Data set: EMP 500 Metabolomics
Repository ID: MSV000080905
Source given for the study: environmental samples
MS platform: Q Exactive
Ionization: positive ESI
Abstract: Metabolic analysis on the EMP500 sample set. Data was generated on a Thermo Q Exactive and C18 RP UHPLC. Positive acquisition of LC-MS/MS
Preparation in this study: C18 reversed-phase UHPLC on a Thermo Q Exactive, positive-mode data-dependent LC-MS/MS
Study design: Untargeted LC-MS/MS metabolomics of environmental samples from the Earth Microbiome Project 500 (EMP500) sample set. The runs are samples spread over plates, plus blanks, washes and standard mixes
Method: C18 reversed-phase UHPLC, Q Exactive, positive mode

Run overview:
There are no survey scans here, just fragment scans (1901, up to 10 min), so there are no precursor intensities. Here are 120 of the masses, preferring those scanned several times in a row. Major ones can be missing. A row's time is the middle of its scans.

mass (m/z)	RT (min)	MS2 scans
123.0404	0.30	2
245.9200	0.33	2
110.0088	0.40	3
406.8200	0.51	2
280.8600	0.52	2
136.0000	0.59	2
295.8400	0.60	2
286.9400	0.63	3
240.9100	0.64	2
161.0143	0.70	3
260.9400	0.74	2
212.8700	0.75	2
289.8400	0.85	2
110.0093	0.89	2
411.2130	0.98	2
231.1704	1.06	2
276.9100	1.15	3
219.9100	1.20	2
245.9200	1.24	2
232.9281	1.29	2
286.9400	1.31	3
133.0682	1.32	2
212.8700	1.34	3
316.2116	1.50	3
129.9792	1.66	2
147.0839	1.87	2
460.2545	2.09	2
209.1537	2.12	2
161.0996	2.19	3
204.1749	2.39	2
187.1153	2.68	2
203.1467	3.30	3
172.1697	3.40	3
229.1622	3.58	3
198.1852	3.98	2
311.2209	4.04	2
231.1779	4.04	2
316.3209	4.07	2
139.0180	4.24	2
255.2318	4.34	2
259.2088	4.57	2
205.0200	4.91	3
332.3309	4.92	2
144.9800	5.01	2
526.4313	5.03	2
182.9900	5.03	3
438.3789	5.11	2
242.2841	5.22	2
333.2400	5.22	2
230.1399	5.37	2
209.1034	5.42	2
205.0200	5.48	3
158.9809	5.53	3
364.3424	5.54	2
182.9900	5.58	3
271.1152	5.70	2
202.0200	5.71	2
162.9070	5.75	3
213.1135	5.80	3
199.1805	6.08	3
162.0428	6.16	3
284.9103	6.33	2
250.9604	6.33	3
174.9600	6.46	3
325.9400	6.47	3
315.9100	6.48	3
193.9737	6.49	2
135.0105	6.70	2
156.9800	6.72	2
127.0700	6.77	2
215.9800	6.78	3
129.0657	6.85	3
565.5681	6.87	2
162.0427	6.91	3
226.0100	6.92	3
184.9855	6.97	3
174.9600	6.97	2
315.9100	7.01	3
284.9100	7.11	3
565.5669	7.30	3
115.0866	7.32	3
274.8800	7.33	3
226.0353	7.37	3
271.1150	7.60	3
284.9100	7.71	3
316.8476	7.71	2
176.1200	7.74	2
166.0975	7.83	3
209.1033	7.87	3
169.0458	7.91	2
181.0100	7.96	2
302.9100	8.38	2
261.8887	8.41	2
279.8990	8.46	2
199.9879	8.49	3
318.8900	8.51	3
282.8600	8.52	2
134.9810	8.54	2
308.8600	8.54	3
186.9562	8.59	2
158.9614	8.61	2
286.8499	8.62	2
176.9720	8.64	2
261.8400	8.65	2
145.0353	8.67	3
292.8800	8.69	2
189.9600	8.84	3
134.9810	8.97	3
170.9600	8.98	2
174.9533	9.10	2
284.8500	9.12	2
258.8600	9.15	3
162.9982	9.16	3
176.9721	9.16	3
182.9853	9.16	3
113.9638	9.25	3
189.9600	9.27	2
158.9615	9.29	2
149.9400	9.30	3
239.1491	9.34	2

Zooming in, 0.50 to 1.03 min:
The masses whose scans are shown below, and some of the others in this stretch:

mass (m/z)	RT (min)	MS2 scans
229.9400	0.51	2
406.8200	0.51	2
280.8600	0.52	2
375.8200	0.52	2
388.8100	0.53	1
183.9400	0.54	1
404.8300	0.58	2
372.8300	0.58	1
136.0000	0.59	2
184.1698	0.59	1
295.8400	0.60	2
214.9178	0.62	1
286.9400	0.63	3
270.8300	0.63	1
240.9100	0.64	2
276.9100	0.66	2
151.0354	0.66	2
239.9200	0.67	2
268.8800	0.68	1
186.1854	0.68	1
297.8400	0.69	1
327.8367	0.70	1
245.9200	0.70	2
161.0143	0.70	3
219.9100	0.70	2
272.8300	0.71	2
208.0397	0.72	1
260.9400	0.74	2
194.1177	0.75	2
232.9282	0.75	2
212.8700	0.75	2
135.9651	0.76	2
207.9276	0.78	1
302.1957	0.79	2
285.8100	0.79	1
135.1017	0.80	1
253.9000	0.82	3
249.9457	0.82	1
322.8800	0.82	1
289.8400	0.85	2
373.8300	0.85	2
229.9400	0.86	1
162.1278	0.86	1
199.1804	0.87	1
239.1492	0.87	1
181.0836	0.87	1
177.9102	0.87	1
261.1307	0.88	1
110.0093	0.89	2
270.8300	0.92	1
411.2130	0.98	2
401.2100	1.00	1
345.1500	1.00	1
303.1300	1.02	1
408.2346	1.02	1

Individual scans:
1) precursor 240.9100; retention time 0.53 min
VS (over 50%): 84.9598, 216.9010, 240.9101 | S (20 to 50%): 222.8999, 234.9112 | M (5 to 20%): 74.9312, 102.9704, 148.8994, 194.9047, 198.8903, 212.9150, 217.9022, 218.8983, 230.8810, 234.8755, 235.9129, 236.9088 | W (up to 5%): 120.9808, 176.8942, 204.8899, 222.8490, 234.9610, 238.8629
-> Likely inorganic or metal-containing ion. Estimated probability 0.80.

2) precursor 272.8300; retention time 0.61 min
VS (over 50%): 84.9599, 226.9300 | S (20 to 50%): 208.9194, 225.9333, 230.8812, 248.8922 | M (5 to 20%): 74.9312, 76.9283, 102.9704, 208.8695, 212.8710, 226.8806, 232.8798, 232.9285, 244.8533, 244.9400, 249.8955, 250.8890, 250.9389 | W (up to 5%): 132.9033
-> Likely inorganic or metal-containing ion. Estimated probability 0.80.

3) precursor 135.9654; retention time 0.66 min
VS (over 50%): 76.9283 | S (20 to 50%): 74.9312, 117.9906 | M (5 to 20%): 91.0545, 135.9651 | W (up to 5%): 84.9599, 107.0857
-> Likely inorganic or metal-containing ion. Estimated probability 0.80.

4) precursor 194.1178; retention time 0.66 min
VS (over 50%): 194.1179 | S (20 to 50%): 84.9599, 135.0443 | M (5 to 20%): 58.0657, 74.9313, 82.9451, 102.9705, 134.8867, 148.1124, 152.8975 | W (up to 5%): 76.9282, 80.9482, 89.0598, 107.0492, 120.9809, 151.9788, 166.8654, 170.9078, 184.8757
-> The ion is C11H16NO2+. Estimated probability 1.00.
Candidates for C11H16NO2 [M]+, with the chance of each:
- (4-carboxyphenyl)methyl-trimethylazanium, C[N+](C)(C)Cc1ccc(C(=O)O)cc1 52%
- (3-carboxyphenyl)methyl-trimethylazanium, C[N+](C)(C)Cc1cccc(C(=O)O)c1 5%
- other 43%
Peaks:
- 58.0657 = C3H8N+
- 107.0492 = C7H7O+ (loss of C4H9NO)
- 135.0443 = C8H7O2+ (loss of C3H9N)
- 148.1124 = C10H14N+ (loss of CH2O2)
- 194.1179 = C11H16NO2+ precursor

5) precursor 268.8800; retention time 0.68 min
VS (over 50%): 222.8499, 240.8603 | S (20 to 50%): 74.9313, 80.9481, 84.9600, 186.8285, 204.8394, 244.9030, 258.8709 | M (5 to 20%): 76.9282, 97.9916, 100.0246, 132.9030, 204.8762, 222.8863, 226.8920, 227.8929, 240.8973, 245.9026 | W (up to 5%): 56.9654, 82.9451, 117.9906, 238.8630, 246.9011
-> Likely inorganic or metal-containing ion. Estimated probability 0.80.

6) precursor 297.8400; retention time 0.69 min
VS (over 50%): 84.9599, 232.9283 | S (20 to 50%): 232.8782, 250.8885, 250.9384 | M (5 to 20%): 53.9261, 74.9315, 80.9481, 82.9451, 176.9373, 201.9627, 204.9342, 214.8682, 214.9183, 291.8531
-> Likely inorganic or metal-containing ion. Estimated probability 0.65.

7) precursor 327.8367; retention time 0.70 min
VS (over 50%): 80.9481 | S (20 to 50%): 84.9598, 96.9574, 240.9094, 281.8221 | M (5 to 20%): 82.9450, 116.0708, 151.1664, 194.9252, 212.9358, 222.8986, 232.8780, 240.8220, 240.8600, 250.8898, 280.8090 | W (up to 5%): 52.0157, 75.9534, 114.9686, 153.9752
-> Likely inorganic or metal-containing ion. Estimated probability 0.80.

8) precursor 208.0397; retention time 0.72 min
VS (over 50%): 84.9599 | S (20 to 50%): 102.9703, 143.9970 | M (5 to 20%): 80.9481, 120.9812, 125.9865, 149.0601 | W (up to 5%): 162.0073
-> Reads as calcium adduct ion (CaC7H10N3O2+). Estimated probability 0.80.

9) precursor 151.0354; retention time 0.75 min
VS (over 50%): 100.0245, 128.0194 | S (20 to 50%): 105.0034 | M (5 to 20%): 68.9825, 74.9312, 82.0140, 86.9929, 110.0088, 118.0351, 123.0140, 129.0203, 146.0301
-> Reads as magnesium adduct ion (MgC5H7N2O2+). Estimated probability 0.79.

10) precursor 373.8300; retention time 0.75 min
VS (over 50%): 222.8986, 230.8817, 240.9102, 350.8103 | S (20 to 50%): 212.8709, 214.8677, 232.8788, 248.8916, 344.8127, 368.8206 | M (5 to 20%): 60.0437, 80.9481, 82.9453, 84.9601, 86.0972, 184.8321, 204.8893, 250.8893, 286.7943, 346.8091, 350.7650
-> Likely inorganic or metal-containing ion. Estimated probability 0.80.

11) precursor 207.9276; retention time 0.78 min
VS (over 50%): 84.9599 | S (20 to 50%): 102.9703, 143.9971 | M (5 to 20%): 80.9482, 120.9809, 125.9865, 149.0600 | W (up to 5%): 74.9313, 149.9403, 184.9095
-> Likely inorganic or metal-containing ion. Estimated probability 0.65.

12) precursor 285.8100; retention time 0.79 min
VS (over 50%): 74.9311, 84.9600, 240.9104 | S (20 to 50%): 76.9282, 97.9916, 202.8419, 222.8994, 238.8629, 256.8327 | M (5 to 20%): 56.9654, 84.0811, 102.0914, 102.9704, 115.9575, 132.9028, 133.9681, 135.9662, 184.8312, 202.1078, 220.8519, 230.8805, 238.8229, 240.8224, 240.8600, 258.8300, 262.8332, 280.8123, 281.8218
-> Likely inorganic or metal-containing ion. Estimated probability 0.80.

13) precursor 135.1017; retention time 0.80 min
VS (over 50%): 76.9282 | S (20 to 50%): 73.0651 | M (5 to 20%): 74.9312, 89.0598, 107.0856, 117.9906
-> The ion is C6H15O3+. Some main peaks are unassigned, so the spectrum may be mixed.

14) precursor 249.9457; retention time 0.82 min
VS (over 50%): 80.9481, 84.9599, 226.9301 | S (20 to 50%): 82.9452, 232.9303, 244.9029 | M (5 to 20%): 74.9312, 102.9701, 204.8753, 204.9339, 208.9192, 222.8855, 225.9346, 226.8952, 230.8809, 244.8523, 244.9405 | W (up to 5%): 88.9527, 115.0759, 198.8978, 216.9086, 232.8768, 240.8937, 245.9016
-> Likely inorganic or metal-containing ion. Estimated probability 0.80.

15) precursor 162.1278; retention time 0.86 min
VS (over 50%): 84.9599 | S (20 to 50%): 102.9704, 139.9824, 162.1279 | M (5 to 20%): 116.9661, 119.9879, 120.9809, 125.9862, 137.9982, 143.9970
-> Likely inorganic or metal-containing ion. Estimated probability 0.80.

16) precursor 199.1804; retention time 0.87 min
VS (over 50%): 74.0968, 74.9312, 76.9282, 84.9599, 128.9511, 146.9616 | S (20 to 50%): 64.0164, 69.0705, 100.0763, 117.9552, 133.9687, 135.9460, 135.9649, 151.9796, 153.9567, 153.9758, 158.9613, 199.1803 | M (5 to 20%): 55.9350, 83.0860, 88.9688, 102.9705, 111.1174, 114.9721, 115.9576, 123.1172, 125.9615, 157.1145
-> Best ion formula, uncertain: C11H23N2O+. Some main peaks are unassigned, so the spectrum may be mixed.

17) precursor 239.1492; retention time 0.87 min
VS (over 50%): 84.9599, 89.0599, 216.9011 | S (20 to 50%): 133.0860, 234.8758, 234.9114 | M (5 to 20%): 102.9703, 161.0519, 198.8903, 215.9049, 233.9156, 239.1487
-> The ion is C10H23O6+. A better scan would help confirm this. Some main peaks are unassigned, so the spectrum may be mixed.

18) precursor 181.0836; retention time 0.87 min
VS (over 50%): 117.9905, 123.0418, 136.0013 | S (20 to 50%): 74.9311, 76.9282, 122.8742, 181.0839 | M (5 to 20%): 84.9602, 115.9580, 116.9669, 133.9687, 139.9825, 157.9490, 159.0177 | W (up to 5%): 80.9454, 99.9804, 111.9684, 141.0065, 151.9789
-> Best ion formula, uncertain: C8H14NaO3+. This spectrum alone may not be enough to confirm it. Some main peaks are unassigned, so the spectrum may be mixed.

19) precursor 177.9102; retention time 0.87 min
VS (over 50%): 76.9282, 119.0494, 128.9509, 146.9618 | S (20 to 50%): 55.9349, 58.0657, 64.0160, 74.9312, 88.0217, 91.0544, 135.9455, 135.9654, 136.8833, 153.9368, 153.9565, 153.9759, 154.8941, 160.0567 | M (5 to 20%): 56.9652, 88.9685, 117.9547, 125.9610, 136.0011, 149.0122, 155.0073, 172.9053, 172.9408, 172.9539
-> Likely inorganic or metal-containing ion. Estimated probability 0.80.

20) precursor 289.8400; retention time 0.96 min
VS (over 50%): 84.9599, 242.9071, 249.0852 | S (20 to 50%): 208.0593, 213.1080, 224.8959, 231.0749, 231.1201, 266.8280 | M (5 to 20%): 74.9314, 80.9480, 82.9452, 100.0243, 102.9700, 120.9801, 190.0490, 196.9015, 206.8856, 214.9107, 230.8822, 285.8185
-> Likely inorganic or metal-containing ion. Estimated probability 0.65.

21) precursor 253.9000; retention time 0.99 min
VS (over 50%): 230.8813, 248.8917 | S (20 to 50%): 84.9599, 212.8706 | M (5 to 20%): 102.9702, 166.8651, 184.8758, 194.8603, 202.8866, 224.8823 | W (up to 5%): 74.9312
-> Likely inorganic or metal-containing ion. Estimated probability 0.80.

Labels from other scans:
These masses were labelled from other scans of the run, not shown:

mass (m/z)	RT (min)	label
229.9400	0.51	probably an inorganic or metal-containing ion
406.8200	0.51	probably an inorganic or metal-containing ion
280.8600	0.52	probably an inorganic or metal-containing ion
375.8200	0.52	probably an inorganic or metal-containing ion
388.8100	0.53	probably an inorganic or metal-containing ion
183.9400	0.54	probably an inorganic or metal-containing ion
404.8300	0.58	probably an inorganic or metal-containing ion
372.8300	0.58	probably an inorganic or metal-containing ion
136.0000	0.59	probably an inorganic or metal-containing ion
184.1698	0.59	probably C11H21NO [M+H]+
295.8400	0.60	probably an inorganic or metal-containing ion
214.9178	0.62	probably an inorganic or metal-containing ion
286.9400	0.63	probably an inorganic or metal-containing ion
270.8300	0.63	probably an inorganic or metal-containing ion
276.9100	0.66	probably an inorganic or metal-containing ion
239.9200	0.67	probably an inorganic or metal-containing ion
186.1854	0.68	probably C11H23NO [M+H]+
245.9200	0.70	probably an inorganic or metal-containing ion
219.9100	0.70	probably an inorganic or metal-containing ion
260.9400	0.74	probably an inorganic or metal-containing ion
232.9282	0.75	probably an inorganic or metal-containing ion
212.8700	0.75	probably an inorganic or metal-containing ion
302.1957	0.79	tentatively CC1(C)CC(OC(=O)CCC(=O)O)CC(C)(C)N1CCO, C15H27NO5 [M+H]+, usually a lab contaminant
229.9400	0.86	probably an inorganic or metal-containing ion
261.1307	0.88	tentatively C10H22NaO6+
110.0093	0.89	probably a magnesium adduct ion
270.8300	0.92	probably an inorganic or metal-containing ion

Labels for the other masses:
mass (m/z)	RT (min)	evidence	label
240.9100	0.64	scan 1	probably an inorganic or metal-containing ion
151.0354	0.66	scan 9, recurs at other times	probably a magnesium adduct ion (perhaps background, or a peak's tail)
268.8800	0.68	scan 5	probably an inorganic or metal-containing ion
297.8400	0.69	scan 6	probably an inorganic or metal-containing ion
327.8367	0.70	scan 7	probably an inorganic or metal-containing ion
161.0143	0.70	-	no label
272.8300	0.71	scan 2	probably an inorganic or metal-containing ion
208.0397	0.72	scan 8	probably a calcium adduct ion
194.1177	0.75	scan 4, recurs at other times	C11H16NO2+ (perhaps background, or a peak's tail)
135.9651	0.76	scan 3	probably an inorganic or metal-containing ion
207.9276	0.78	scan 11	probably an inorganic or metal-containing ion
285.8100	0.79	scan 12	probably an inorganic or metal-containing ion
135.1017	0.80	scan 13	probably C6H15O3+ (the spectrum may be mixed)
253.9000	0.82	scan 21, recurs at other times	probably an inorganic or metal-containing ion (perhaps background, or a peak's tail)
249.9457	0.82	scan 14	probably an inorganic or metal-containing ion
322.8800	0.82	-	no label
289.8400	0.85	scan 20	probably an inorganic or metal-containing ion
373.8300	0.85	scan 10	probably an inorganic or metal-containing ion
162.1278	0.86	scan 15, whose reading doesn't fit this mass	no label
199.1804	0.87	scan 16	tentatively C11H23N2O+ (the spectrum may be mixed)
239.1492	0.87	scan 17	probably C10H23O6+ (the spectrum may be mixed)
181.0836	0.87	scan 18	tentatively C8H14NaO3+ (the spectrum may be mixed)
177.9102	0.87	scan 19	probably an inorganic or metal-containing ion
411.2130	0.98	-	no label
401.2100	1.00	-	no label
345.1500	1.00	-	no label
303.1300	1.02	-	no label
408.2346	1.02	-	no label